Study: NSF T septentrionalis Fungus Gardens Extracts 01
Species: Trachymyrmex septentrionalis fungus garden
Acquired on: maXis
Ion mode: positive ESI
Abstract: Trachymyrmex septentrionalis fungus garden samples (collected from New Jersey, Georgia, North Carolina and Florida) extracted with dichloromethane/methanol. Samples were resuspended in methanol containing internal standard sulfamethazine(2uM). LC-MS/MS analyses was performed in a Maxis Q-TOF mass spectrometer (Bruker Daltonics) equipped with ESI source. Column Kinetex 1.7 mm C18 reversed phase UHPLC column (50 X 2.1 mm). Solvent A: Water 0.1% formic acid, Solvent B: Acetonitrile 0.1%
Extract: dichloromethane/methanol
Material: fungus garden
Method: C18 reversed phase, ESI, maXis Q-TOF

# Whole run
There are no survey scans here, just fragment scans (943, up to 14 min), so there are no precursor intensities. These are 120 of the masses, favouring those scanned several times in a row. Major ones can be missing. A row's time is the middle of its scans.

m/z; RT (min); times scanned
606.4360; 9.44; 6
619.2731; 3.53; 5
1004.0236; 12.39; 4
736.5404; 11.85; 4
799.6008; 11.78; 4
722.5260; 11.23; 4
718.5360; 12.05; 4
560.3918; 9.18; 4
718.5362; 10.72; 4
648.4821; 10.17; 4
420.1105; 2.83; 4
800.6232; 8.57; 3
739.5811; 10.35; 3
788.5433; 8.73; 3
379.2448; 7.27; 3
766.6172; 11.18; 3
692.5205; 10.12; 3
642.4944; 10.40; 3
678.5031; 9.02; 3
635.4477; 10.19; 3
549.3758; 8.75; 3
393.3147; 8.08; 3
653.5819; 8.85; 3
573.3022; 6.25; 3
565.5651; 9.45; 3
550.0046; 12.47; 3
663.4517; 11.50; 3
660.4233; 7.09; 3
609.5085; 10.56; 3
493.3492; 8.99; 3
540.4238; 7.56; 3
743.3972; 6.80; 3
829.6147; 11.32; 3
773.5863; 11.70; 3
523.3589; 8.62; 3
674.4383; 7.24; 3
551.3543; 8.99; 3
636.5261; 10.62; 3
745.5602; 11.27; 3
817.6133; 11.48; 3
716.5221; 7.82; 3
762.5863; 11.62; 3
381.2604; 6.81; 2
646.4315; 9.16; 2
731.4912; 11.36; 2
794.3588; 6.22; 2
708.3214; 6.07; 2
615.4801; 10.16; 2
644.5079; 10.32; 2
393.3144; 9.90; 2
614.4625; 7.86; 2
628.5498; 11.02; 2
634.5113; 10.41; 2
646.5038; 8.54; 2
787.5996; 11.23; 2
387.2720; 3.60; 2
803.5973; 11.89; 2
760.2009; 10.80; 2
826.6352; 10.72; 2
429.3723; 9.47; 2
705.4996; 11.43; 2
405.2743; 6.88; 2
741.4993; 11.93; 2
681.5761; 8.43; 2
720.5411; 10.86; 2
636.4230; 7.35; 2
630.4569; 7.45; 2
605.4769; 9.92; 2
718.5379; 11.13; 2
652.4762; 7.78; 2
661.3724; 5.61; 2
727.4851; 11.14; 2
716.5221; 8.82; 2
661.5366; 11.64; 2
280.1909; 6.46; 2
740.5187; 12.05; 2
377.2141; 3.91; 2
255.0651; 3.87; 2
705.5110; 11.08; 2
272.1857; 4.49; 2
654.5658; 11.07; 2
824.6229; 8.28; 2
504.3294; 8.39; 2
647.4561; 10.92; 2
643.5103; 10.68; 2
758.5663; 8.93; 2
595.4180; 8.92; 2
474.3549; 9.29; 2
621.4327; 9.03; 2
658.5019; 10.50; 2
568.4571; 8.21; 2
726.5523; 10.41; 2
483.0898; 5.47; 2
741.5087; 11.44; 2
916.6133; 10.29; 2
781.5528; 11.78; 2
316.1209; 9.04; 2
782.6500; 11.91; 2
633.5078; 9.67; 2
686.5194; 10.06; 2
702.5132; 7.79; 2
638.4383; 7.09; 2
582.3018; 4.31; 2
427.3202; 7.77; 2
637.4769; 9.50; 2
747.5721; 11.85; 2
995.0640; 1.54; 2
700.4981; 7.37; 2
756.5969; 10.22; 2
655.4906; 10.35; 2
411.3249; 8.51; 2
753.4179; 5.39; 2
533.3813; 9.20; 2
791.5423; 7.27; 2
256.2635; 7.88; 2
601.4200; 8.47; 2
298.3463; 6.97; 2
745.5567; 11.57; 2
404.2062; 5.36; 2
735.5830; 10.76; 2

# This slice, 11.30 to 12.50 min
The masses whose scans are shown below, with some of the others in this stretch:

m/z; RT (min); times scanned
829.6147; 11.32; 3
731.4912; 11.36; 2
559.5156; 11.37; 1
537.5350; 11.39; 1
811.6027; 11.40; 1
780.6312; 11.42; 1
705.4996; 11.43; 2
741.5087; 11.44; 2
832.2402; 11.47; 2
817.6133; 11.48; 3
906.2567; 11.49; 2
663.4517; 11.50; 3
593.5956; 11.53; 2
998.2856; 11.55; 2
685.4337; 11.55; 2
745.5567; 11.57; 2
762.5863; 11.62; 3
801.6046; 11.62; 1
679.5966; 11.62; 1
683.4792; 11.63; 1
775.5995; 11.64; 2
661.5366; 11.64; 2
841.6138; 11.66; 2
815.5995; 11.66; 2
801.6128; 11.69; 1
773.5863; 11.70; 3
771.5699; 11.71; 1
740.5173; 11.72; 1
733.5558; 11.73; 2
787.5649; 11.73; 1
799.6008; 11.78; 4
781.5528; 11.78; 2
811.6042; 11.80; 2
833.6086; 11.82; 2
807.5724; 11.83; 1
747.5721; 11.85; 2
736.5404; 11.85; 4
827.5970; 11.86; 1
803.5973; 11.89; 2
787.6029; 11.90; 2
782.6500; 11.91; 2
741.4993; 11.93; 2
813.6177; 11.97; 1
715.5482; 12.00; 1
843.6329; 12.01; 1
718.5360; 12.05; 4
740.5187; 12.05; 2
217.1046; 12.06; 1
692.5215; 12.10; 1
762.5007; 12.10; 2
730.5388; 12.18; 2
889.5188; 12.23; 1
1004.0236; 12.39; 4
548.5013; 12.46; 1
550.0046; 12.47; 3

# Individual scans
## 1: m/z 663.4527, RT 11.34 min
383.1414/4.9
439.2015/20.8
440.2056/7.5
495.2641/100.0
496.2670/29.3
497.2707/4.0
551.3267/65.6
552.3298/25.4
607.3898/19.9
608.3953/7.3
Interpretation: C42H63O4P, seen as [M+H]+. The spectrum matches Tris(2,4-di-tert-butylphenyl)phosphate, CC(C)(C)c1ccc(OP(=O)(Oc2ccc(C(C)(C)C)cc2C(C)(C)C)Oc2ccc(C(C)(C)C)cc2C(C)(C)C)c(C(C)(C)C)c1 (MSI level 2). Compound class: Organic phosphoric acids and derivatives.
Peaks: 383.1414 = C22H24O4P+; 439.2015 = C26H32O4P+; 495.2641 = C30H40O4P+; 551.3267 = C34H48O4P+; 607.3898 = C38H56O4P+ loss of C4H8

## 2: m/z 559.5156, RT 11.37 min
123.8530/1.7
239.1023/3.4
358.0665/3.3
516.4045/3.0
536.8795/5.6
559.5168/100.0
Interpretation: Ion formula C34H68N2NaO2+; adduct and structure open. This ion alone may not settle the call.

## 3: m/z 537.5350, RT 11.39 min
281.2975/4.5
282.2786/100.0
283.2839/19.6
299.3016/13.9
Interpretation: Tentatively N-[2-(hexadecanoylamino)ethyl]hexadecanamide, CCCCCCCCCCCCCCCC(=O)NCCNC(=O)CCCCCCCCCCCCCCC or a related isomer (C34H68N2O2, [M+H]+). Estimated probability 0.59. Likely class: Fatty Acyls. A better scan would help confirm this.
Peaks: 282.2786 = C18H36NO+

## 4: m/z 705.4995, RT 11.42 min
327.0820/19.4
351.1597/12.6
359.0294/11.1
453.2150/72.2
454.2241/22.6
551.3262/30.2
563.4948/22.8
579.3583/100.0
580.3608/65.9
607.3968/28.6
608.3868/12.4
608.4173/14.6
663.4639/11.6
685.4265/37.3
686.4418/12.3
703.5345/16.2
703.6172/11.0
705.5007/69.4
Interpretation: Tentative composition C45H70O4P+. A better scan would help confirm this.

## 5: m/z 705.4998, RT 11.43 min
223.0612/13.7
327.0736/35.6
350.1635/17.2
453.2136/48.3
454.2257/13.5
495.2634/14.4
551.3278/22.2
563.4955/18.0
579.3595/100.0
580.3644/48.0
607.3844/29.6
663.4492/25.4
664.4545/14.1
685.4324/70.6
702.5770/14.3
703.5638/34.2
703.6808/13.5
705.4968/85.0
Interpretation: Tentative composition C45H70O4P+. A better scan would help confirm this.

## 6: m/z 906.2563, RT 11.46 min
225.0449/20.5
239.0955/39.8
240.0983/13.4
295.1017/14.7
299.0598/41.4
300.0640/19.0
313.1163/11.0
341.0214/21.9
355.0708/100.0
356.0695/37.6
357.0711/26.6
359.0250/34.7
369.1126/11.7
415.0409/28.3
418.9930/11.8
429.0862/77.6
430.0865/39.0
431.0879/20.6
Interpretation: Likely siloxane background ion. A better scan would help confirm this. Estimated probability 0.93.

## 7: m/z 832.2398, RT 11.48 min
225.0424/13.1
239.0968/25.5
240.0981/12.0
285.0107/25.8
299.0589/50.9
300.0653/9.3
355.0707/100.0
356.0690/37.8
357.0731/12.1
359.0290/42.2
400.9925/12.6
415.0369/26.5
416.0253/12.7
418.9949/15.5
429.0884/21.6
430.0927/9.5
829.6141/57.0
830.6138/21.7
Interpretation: Likely siloxane background ion. A better scan would help confirm this. Estimated probability 0.93.

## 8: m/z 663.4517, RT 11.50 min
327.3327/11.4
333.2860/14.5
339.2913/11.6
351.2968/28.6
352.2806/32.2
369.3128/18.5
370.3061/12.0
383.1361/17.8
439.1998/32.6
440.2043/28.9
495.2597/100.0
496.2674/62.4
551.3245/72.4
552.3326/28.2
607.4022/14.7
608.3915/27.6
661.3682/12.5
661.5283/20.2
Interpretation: Ion formula C42H64O4P+; adduct and structure open. Much of the strong signal is not assigned to this ion.

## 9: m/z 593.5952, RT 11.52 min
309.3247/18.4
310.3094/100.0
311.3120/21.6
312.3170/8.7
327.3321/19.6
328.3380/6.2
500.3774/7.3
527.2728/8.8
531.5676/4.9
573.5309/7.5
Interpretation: Likely formula C38H76N2O2 ([M+H]+, ion C38H77N2O2+). A better scan would help confirm this. Estimated probability 0.79.
Structure candidates for C38H76N2O2 [M+H]+, most likely first: CCCCCCCCCCCCCCCCCC(=O)NCCNC(=O)CCCCCCCCCCCCCCCCC: 0.35; CC(C)CCCCCCCCCCCCCCC(=O)NCCNC(=O)CCCCCCCCCCCCCCC(C)C: 0.04; something else: 0.61
Peaks: 309.3247 = C20H41N2+; 310.3094 = C20H40NO+

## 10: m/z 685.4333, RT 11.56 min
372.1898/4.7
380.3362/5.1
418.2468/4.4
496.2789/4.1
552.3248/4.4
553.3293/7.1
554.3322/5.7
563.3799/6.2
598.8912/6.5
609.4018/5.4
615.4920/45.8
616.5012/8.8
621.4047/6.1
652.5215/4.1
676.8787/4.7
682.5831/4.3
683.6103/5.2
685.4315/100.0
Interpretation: This mass peaks at the same time as that of scan 1, and together they fit one molecule, C42H63O4P, as [M+H]+ there and [M+Na]+ here. That would make the ion C42H63NaO4P+.

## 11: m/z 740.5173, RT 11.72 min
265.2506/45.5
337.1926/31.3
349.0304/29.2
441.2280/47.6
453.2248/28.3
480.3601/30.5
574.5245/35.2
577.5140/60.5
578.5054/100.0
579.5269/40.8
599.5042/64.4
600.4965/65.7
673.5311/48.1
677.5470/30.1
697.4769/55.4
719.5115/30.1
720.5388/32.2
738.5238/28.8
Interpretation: Tentative composition C41H75NO8P+. A better scan would help confirm this.

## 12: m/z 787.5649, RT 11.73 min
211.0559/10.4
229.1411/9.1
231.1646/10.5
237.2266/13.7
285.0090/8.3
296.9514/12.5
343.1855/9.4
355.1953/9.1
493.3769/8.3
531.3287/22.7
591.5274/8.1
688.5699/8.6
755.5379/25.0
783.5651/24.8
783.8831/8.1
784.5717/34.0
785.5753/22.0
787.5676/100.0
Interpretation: Losses from the precursor: CH4O to 755.5379. No formula scored well. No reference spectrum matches.

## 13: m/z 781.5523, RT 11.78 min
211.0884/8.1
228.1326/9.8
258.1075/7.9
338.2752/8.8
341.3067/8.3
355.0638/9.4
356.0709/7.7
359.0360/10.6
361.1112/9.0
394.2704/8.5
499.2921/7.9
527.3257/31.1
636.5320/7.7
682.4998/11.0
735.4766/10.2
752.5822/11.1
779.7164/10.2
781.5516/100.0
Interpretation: Tentative composition C44H79NO8P+. What was isolated is the M+1 isotope of that ion.

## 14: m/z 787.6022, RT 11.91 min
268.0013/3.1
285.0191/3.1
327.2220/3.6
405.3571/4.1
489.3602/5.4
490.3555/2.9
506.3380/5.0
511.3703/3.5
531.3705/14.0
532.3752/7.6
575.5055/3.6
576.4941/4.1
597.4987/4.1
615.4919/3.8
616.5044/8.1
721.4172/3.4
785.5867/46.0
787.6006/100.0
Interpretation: Tentative composition C44H85NO8P+. What was isolated is the M+1 isotope of that ion.

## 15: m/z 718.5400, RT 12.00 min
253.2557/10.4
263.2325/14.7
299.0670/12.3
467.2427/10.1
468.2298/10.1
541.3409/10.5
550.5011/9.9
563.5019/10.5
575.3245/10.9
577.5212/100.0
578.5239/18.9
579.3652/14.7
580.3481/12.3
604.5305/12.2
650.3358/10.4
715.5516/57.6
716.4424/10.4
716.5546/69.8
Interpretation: Lipid: PE 34:1 (C39H76NO8P, [M+H]+).
Peaks: 299.0670 = C13H16O6P+; 563.5019 = C36H67O4+; 577.5212 = C37H69O4+; 604.5305 = C38H70NO4+

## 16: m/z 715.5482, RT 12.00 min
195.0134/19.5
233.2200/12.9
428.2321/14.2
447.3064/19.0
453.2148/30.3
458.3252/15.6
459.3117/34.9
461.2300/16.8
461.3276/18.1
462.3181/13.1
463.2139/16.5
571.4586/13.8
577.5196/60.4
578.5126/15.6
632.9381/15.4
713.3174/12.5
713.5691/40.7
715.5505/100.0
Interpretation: Tentative composition C42H76NaO7+.

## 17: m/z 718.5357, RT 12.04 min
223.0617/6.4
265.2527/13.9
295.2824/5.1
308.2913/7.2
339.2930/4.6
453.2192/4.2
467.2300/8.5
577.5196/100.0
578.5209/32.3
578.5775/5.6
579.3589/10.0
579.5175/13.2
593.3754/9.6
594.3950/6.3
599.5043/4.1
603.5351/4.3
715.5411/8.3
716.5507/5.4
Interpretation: Fragments are those of a phosphatidylethanolamine. Mass fits PE 34:1, C39H76NO8P, as [M+H]+.
Peaks: 265.2527 = C18H33O+; 577.5196 = C37H69O4+

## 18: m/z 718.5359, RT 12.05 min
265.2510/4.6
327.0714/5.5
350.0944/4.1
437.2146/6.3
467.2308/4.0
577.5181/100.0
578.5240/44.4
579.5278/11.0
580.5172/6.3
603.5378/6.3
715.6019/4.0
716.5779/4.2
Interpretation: Lipid: PE 34:1 (C39H76NO8P, [M+H]+).
Peaks: 577.5181 = C37H69O4+

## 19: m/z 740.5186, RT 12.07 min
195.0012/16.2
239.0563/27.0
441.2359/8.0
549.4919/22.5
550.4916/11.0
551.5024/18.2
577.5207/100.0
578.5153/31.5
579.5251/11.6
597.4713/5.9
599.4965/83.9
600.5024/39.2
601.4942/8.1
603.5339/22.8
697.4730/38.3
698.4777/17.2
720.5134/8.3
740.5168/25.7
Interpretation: Comes out with scan 15, and the two masses fit one molecule, C39H76NO8P, as [M+H]+ there and [M+Na]+ here. From this scan alone: Likely formula C41H74NO8P ([M+H]+, ion C41H75NO8P+). Estimated probability 0.85. Likely class: Glycerophospholipids. A better scan would help confirm this.
Peaks: 239.0563 = C14H9NO3+•; 549.4919 = C38H63NO+•; 551.5024 = C35H67O4+; 578.5153 = C36H68NO4+; 601.4942 = C35H70O5P+; 603.5339 = C39H71O4+; 740.5168 = precursor

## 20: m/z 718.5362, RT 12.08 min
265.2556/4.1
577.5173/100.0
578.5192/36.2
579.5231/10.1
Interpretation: Fragments are those of a phosphatidylethanolamine. Mass fits PE 34:1, C39H76NO8P, as [M+H]+.
Peaks: 577.5173 = C37H69O4+

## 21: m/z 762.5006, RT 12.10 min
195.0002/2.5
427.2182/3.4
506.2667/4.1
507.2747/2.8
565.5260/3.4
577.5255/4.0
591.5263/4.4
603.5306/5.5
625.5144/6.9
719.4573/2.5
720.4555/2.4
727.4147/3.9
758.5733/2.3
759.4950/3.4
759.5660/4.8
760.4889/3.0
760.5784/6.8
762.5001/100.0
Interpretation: Appears at about the same time as scan 15, and together they fit one molecule, C39H76NO8P, as [M+H]+ there and [M+2Na-H]+ here. Without that clue: Tentative composition C41H74NNaO8P+. A better scan would help confirm this.

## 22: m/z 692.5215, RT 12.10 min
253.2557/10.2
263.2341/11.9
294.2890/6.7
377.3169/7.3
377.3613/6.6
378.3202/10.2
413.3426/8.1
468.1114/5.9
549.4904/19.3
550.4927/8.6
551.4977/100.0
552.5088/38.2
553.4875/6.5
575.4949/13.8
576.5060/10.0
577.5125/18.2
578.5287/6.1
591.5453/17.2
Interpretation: Ion formula C37H75NO8P+; adduct and structure open.

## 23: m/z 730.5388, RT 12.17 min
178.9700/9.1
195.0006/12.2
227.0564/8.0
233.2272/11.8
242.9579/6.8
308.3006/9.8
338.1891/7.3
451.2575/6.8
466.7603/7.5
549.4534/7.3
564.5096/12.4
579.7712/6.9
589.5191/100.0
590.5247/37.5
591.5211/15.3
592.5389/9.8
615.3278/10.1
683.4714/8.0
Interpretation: phosphatidylethanolamine; PE 35:2; C40H76NO8P; [M+H]+.
Peaks: 233.2272 = C17H29+; 564.5096 = C32H71NO4P+; 589.5191 = C38H69O4+

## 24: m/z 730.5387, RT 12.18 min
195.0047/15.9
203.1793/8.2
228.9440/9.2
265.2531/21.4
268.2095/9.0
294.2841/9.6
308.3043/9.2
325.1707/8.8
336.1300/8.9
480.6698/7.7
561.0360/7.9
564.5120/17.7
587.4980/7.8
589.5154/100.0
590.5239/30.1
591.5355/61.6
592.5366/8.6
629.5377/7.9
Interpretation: Lipid: PE 35:2 (C40H76NO8P, [M+H]+).
Peaks: 195.0047 = C5H8O6P+; 203.1793 = C15H23+; 265.2531 = C18H33O+; 590.5239 = C34H73NO4P+; 591.5355 = C38H71O4+

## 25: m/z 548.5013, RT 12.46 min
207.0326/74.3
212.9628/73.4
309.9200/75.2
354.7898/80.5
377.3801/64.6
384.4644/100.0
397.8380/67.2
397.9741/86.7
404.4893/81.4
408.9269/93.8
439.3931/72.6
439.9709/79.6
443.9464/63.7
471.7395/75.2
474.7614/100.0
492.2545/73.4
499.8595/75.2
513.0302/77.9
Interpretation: Likely inorganic or metal-containing ion. Estimated probability 0.65.

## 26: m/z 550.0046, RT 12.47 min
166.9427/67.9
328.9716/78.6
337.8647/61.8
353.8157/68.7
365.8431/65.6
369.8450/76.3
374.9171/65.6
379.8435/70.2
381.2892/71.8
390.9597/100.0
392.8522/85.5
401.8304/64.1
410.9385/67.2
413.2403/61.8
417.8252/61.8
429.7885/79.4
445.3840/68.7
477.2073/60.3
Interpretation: Likely inorganic or metal-containing ion. Estimated probability 0.65.

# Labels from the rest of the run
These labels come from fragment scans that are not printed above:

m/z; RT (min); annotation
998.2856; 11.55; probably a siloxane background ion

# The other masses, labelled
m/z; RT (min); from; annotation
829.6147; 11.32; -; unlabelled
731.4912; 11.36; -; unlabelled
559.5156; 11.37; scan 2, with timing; probably [M+Na]+ of the molecule that gives 537.5350 (tentatively N-[2-(hexadecanoylamino)ethyl]hexadecanamide or an isomer), usually a lab contaminant
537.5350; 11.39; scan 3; tentatively N-[2-(hexadecanoylamino)ethyl]hexadecanamide or an isomer, C34H68N2O2 [M+H]+, usually a lab contaminant
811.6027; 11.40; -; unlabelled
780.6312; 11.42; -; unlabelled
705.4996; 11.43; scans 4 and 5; tentatively C45H70O4P+
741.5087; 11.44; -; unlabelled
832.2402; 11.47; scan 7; probably a siloxane background ion
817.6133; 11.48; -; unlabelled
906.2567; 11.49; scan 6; probably a siloxane background ion
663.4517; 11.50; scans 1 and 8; putatively Tris(2,4-di-tert-butylphenyl)phosphate, C42H63O4P [M+H]+, usually a lab contaminant
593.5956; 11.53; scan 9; probably C38H76N2O2 [M+H]+
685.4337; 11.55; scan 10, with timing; probably [M+Na]+ of the molecule that gives 663.4517 (putatively Tris(2,4-di-tert-butylphenyl)phosphate), usually a lab contaminant
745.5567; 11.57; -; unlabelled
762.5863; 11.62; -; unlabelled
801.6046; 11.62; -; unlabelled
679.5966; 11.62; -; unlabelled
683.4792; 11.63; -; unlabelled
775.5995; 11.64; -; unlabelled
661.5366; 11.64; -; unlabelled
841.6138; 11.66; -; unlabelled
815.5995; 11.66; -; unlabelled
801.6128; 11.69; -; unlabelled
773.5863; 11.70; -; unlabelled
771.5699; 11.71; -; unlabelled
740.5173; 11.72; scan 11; tentatively C41H75NO8P+
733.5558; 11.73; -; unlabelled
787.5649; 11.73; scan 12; unlabelled
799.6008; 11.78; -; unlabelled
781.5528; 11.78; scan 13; perhaps an isotope peak of C44H79NO8P+
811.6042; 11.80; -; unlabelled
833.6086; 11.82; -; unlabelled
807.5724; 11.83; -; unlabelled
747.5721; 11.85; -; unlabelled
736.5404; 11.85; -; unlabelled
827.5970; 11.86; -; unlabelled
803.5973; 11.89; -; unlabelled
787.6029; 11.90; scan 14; perhaps an isotope peak of C44H85NO8P+
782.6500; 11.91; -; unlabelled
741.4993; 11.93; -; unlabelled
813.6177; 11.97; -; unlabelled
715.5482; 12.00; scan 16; tentatively C42H76NaO7+
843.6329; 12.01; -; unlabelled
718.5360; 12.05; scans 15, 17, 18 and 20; PE 34:1, C39H76NO8P [M+H]+
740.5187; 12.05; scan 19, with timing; probably C41H74NO8P [M+H]+, though it may just be [M+Na]+ of the molecule that gives 718.5360 (PE 34:1)
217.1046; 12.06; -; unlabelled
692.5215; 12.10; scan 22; probably C37H75NO8P+
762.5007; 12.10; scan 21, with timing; tentatively C41H74NNaO8P+, though it may just be [M+2Na-H]+ of the molecule that gives 718.5360 (PE 34:1)
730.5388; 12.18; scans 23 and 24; PE 35:2, C40H76NO8P [M+H]+
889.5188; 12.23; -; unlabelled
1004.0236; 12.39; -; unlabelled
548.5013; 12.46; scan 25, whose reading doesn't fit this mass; unlabelled
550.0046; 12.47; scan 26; probably an inorganic or metal-containing ion

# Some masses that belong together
- At 11.39 min, 2 masses probably come from one molecule, tentatively N-[2-(hexadecanoylamino)ethyl]hexadecanamide or an isomer (C34H68N2O2), usually a lab contaminant: 537.5350 [M+H]+ and 559.5156 [M+Na]+.
- At 11.50 min, 2 masses probably come from one molecule, putatively Tris(2,4-di-tert-butylphenyl)phosphate (C42H63O4P), usually a lab contaminant: 663.4517 [M+H]+ and 685.4337 [M+Na]+.